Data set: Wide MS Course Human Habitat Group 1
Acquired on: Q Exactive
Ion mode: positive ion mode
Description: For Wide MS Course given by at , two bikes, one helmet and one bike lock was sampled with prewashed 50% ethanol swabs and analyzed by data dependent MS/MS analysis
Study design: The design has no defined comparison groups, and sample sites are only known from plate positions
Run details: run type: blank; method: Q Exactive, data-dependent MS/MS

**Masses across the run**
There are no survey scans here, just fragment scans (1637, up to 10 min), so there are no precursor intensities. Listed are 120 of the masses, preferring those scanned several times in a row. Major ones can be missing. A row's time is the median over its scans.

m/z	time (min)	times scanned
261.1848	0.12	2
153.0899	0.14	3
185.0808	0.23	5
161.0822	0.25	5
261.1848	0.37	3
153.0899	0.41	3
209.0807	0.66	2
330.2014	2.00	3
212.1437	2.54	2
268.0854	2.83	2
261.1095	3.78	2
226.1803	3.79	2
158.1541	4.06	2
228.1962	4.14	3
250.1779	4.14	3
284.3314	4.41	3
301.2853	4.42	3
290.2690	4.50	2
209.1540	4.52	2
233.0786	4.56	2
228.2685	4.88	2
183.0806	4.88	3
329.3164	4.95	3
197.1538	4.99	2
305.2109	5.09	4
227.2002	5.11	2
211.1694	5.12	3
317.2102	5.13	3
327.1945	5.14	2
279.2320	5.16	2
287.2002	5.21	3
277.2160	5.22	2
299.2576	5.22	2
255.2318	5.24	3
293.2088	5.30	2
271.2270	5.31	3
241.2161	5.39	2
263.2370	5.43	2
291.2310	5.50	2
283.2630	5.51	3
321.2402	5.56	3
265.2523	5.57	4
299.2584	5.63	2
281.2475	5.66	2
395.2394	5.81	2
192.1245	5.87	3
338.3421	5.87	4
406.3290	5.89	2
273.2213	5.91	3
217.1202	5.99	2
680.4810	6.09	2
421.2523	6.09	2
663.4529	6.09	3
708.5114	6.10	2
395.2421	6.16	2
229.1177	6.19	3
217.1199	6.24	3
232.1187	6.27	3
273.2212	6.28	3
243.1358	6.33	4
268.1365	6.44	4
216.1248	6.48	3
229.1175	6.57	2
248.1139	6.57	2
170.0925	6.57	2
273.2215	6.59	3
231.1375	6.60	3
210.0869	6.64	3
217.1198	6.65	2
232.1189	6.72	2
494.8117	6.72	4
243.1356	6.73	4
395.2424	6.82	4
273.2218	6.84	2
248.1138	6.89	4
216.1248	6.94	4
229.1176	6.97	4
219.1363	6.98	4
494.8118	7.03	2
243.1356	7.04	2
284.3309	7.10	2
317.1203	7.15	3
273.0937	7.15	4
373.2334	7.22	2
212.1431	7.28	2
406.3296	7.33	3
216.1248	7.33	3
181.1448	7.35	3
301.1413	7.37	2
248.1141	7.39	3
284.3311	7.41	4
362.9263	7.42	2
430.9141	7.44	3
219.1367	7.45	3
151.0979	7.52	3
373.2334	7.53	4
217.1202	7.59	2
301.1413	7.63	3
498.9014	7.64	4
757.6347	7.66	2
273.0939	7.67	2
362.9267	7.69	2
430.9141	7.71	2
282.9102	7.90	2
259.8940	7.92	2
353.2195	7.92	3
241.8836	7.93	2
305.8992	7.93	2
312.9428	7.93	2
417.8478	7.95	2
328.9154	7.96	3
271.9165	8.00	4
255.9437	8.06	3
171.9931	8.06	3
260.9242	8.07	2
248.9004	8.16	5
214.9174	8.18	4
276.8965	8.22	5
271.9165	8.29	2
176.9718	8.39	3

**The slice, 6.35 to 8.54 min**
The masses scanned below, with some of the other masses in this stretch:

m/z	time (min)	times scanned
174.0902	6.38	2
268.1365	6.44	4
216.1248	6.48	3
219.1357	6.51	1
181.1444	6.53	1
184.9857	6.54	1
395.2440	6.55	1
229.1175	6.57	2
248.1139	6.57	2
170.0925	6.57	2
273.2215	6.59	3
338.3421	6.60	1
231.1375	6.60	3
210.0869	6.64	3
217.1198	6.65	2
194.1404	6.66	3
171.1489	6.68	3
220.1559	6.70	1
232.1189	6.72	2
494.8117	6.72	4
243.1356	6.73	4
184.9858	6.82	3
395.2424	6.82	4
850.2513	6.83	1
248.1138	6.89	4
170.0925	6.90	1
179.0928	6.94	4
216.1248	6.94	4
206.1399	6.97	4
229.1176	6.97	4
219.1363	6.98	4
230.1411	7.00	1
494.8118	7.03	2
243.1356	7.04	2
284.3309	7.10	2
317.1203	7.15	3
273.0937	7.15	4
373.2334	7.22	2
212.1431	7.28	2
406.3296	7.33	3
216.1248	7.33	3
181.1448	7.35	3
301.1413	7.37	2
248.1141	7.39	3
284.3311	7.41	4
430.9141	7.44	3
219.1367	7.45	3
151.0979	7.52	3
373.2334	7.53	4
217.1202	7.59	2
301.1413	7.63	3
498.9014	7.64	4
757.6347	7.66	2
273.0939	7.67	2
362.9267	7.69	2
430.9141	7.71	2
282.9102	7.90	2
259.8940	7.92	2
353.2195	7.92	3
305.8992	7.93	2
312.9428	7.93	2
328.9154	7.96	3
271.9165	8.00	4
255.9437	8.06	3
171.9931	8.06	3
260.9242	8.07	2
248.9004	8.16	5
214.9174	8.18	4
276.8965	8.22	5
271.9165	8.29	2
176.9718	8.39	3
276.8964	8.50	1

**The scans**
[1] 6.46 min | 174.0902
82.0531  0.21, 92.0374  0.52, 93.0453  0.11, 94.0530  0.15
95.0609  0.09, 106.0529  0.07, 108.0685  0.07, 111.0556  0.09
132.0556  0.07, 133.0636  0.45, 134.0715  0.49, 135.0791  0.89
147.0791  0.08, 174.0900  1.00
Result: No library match. Formula: undetermined. Small ions: 134.0715 C7H8N3+, 132.0556 C7H6N3+.

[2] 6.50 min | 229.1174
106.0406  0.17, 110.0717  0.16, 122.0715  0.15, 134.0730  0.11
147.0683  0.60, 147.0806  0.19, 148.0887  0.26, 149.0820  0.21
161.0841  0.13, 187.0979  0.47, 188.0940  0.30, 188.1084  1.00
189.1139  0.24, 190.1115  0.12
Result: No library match. Formula: undetermined. Small ions: 122.0715 C6H8N3+, 110.0717 C5H8N3+, 106.0406 C5H4N3+. Commonly read as 110.0717 (histidine immonium), though other structures fit.

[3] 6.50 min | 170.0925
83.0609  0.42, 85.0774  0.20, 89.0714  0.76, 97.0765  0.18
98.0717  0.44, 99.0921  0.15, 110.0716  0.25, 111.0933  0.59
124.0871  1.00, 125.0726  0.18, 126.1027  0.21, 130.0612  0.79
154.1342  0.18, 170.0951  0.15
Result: Ion C7H12N3O2+, likely [M+H]+ of C7H11N3O2; structure open. Confidence 0.82.
Annotated peaks: 170.0951: C7H12N3O2+ precursor; 130.0612: C4H8N3O2+ (C3H4 lost); 126.1027: C6H12N3+ (CO2 lost); 124.0871: C6H10N3+ (CH2O2 lost); 110.0716: C5H8N3+ (C2H4O2 lost); 99.0921: C5H11N2+ (C2HNO2 lost); 98.0717: C4H8N3+ (C3H4O2 lost); 97.0765: C5H9N2+ (C2H3NO2 lost); 89.0714: C3H9N2O+ (C4H3NO lost); 83.0609: C4H7N2+ (C3H5NO2 lost)

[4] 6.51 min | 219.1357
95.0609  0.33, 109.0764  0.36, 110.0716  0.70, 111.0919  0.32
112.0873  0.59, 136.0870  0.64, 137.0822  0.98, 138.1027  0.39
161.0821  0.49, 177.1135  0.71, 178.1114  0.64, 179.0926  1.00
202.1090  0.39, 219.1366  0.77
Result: Composition C10H15N6+; not identified further. Confidence 0.97.
Annotated peaks: 219.1366: C10H15N6+ precursor; 202.1090: C10H12N5+ (NH3 lost); 161.0821: C8H9N4+ (C2H6N2 lost); 138.1027: C7H12N3+ (C3H3N3 lost); 137.0822: C6H9N4+ (C4H6N2 lost); 136.0870: C7H10N3+ (C3H5N3 lost); 112.0873: C5H10N3+; 111.0919: C6H11N2+; 110.0716: C5H8N3+; 109.0764: C6H9N2+; 95.0609: C5H7N2+

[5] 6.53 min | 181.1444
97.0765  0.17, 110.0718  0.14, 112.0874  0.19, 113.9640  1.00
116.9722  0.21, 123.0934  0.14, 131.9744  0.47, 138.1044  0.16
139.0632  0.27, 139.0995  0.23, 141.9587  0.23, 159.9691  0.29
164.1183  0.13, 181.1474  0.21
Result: Ion formula probably C9H17N4+. The call may need more than this one scan. Some main peaks are unassigned, so the spectrum may be mixed.

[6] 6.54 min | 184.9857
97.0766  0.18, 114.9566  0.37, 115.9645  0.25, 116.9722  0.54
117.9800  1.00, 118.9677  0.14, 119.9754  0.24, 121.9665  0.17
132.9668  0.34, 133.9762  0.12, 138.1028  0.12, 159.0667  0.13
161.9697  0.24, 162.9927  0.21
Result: Reads as inorganic or metal-containing ion. Confidence 0.80.

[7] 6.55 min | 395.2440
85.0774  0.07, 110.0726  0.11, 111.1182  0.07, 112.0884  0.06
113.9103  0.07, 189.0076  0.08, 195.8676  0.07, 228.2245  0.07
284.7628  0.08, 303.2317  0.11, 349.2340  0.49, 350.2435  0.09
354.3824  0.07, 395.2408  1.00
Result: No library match. Formula: undetermined.

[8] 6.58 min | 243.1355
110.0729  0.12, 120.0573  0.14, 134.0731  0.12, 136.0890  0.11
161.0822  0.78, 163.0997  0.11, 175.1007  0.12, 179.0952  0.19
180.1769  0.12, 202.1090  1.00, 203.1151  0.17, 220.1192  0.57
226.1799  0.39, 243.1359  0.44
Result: Composition C12H15N6+; not identified further. Another ion of the same compound would help confirm this.

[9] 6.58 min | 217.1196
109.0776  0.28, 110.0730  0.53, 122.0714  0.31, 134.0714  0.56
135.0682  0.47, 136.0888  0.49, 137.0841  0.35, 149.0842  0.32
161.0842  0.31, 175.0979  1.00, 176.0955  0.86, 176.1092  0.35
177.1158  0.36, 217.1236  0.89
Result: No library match. Formula: undetermined. Small ions: 134.0714 C7H8N3+, 122.0714 C6H8N3+.

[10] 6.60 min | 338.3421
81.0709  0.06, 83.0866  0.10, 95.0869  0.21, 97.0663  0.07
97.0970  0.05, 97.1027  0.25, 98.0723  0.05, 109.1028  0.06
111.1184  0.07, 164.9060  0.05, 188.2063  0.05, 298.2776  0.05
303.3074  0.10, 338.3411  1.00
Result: Composition C22H44NO+; not identified further.

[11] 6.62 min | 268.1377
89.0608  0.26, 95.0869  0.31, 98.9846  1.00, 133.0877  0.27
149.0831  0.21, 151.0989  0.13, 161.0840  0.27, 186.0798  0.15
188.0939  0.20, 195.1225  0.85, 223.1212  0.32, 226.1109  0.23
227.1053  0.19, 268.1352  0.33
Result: Ion formula probably C10H22NO7+. The call may need more than this one scan. Some main peaks are unassigned, so the spectrum may be mixed.

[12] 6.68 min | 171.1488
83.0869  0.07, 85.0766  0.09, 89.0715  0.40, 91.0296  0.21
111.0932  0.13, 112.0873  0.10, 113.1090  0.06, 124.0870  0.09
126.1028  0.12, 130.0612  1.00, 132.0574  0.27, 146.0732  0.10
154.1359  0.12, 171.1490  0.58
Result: Ion formula probably C9H19N2O+. The call may need more than this one scan. Some main peaks are unassigned, so the spectrum may be mixed.

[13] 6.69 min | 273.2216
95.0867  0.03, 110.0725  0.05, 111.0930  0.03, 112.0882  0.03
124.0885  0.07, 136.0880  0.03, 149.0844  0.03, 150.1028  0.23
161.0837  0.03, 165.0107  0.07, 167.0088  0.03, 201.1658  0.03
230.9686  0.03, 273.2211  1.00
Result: Ion formula probably C19H29O+. A better scan would help confirm this.

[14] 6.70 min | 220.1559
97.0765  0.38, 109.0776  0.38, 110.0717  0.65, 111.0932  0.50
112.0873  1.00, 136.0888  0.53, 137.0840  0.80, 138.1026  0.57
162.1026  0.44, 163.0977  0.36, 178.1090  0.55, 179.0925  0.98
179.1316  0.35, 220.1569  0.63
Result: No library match. Formula: undetermined. Losses from the precursor: C3H6 to 178.1090. Small ions: 162.1026 C9H12N3+, 138.1026 C7H12N3+, 112.0873 C5H10N3+, 110.0717 C5H8N3+, 97.0765 C5H9N2+. Commonly read as 110.0717 (histidine immonium), though other structures fit.

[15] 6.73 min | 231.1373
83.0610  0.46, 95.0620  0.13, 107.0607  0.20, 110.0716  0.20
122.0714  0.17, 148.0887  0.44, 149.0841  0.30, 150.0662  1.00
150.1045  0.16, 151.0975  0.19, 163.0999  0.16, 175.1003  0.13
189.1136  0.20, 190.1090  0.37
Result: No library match. Formula: undetermined. Small ions: 122.0714 C6H8N3+, 110.0716 C5H8N3+, 83.0610 C4H7N2+. Commonly read as 110.0716 (histidine immonium), though other structures fit.

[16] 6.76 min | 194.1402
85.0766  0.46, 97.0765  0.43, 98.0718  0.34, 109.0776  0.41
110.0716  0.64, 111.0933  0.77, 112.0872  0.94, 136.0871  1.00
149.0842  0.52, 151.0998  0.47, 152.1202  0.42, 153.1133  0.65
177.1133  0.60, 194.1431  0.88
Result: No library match. Formula: undetermined. Losses from the precursor: NH3 to 177.1133, C2H7N to 149.0842. Small ions: 136.0871 C7H10N3+, 112.0872 C5H10N3+, 110.0716 C5H8N3+, 98.0718 C4H8N3+, 97.0765 C5H9N2+, 85.0766 C4H9N2+. Commonly read as 110.0716 (histidine immonium), though other structures fit.

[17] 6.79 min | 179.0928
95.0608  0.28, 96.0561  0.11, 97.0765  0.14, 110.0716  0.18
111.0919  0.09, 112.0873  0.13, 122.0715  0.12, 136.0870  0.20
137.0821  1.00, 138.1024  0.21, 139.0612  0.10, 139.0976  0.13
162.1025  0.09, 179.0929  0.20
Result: Ion C8H11N4O+, likely [M+H]+ of C8H10N4O; structure open. Confidence 0.83.
Annotated peaks: 179.0929: C8H11N4O+ precursor; 139.0612: C5H7N4O+ (C3H4 lost); 137.0821: C6H9N4+ (C2H2O lost); 136.0870: C7H10N3+ (HNCO lost); 122.0715: C6H8N3+ (C2H3NO lost); 112.0873: C5H10N3+ (C3HNO lost); 111.0919: C6H11N2+ (C2N2O lost); 110.0716: C5H8N3+ (C3H3NO lost); 97.0765: C5H9N2+ (C3H2N2O lost); 96.0561: C4H6N3+ (C4H5NO lost); 95.0608: C5H7N2+ (C3H4N2O lost)

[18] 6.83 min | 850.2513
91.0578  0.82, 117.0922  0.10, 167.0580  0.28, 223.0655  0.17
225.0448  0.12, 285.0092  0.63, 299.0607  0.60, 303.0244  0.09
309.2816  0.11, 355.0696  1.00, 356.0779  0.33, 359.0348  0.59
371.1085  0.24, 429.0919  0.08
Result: Reads as siloxane background ion. Confidence 0.95.

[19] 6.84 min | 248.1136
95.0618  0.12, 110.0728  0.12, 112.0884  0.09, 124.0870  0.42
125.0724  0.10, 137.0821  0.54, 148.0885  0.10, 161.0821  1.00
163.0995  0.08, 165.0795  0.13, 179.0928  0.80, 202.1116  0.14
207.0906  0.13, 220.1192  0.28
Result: Ion formula probably C11H14N5O2+. Confidence 0.61.
Annotated peaks: 220.1192: C10H14N5O+ (CO lost); 179.0928: C8H11N4O+ (C3H3NO lost); 165.0795: C9H11NO2+•; 161.0821: C8H9N4+ (C3H5NO2 lost); 137.0821: C6H9N4+; 125.0724: C6H9N2O+; 124.0870: C6H10N3+

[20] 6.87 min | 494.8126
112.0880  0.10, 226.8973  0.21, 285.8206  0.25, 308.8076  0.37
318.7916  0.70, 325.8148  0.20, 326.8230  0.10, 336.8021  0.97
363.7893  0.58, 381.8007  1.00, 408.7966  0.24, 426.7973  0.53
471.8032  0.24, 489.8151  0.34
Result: Reads as inorganic or metal-containing ion. Confidence 0.80.

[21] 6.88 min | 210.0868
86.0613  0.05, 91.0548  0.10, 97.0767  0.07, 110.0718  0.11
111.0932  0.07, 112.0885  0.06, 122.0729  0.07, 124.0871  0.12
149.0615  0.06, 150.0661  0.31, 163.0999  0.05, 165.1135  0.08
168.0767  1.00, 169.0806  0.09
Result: Ion formula probably C9H12N3O3+. Confidence 0.85.
Annotated peaks: 168.0767: C7H10N3O2+ (C2H2O lost); 150.0661: C7H8N3O+ (C2H4O2 lost); 124.0871: C6H10N3+ (C3H2O3 lost); 110.0718: C5H8N3+; 97.0767: C5H9N2+; 91.0548: C7H7+; 86.0613: C4H8NO+

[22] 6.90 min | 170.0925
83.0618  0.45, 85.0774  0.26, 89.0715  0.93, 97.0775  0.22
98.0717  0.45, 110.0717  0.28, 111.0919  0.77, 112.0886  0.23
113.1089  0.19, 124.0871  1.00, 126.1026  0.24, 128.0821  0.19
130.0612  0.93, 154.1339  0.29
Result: Ion C7H12N3O2+, likely [M+H]+ of C7H11N3O2; structure open. Confidence 0.82.
Annotated peaks: 130.0612: C4H8N3O2+ (C3H4 lost); 128.0821: C5H10N3O+ (C2H2O lost); 126.1026: C6H12N3+ (CO2 lost); 124.0871: C6H10N3+ (CH2O2 lost); 111.0919: C6H11N2+ (CHNO2 lost); 110.0717: C5H8N3+ (C2H4O2 lost); 98.0717: C4H8N3+ (C3H4O2 lost); 89.0715: C3H9N2O+ (C4H3NO lost)

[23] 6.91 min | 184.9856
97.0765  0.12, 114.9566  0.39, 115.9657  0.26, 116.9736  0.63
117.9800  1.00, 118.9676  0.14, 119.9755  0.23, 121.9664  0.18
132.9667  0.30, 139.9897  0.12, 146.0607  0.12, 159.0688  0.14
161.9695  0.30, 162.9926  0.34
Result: Reads as inorganic or metal-containing ion. Confidence 0.80.

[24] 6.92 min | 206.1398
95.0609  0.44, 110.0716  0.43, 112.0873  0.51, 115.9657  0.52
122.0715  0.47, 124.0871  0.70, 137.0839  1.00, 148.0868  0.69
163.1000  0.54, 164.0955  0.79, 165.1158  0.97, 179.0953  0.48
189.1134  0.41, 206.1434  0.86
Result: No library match. Formula: undetermined. Losses from the precursor: NH3 to 189.1134. Small ions: 148.0868 C8H10N3+, 124.0871 C6H10N3+, 122.0715 C6H8N3+, 112.0873 C5H10N3+, 110.0716 C5H8N3+, 95.0609 C5H7N2+. Commonly read as 110.0716 (histidine immonium), though other structures fit.

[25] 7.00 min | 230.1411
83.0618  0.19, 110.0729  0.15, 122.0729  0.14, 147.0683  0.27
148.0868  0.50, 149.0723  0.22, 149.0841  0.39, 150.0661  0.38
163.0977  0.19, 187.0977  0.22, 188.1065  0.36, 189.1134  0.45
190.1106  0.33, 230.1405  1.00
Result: Ion formula probably C12H16N5+. Another ion of the same compound would help confirm this.

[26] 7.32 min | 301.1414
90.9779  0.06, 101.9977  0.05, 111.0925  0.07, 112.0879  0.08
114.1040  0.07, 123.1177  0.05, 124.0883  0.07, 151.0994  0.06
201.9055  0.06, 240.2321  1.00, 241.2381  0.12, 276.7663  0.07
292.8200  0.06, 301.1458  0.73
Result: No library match. Formula: undetermined. Small ions: 123.1177 C9H15+, 111.0925 C6H11N2+.

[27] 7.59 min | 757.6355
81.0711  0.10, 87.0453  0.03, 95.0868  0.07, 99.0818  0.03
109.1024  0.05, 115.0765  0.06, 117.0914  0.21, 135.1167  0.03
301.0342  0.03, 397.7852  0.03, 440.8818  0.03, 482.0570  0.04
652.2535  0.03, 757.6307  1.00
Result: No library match. Formula: undetermined. Small ions: 135.1167 C10H15+, 117.0914 C6H13O2+, 115.0765 C6H11O2+.

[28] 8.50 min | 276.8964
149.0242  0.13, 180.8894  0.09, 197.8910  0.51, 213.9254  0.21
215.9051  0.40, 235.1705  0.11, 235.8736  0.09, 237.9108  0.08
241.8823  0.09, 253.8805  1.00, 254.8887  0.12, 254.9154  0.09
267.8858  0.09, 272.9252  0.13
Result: Reads as inorganic or metal-containing ion. Confidence 0.80.

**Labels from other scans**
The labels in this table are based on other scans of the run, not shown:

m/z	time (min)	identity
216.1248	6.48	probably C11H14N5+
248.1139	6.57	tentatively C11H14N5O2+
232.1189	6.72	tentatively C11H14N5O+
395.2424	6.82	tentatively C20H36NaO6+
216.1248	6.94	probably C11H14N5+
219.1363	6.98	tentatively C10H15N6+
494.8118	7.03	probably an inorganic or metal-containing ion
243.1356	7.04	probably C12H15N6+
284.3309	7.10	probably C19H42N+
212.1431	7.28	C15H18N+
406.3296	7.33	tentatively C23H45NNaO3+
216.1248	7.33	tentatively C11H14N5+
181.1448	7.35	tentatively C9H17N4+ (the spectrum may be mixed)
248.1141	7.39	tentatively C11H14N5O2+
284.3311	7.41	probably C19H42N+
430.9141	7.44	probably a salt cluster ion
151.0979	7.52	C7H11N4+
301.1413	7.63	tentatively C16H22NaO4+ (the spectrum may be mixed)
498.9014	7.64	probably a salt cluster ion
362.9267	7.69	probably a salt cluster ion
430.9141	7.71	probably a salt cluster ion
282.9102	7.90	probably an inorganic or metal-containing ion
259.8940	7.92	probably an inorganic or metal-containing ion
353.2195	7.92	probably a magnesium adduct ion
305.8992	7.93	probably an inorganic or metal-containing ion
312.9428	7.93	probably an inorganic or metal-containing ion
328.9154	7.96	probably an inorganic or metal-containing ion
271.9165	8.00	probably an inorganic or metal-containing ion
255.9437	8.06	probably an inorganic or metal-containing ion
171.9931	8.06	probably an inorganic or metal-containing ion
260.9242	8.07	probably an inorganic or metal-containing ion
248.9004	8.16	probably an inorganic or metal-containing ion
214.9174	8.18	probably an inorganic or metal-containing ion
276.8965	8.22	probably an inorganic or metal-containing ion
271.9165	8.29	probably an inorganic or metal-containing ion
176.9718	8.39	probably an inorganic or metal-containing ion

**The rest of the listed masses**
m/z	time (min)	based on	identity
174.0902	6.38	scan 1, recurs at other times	unknown (perhaps background, or a peak's tail)
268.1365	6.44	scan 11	tentatively C10H22NO7+ (the spectrum may be mixed)
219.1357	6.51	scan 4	C10H15N6+
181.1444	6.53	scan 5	tentatively C9H17N4+ (the spectrum may be mixed)
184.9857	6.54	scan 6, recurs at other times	probably an inorganic or metal-containing ion (perhaps background, or a peak's tail)
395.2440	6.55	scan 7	unknown
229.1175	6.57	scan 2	unknown
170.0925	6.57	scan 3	probably C7H11N3O2 [M+H]+
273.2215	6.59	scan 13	tentatively C19H29O+
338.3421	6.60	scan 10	probably C22H44NO+
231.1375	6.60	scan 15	unknown
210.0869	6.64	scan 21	tentatively C9H12N3O3+
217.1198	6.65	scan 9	unknown
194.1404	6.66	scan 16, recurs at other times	unknown (perhaps background, or a peak's tail)
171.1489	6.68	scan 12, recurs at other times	tentatively C9H19N2O+ (the spectrum may be mixed) (perhaps background, or a peak's tail)
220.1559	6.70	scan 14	unknown
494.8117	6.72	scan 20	probably an inorganic or metal-containing ion
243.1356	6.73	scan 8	probably C12H15N6+
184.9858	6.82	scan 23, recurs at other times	probably an inorganic or metal-containing ion (perhaps background, or a peak's tail)
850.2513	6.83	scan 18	probably a siloxane background ion
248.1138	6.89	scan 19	tentatively C11H14N5O2+
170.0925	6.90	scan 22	probably C7H11N3O2 [M+H]+
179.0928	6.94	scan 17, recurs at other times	probably C8H10N4O [M+H]+ (perhaps background, or a peak's tail)
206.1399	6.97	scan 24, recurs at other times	unknown (perhaps background, or a peak's tail)
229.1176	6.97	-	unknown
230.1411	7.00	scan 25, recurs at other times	tentatively C12H16N5+ (perhaps background, or a peak's tail)
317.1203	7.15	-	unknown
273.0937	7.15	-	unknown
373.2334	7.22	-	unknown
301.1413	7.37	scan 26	unknown
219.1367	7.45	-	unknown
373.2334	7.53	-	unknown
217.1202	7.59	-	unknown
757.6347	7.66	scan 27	unknown
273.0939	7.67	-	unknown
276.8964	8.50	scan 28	probably an inorganic or metal-containing ion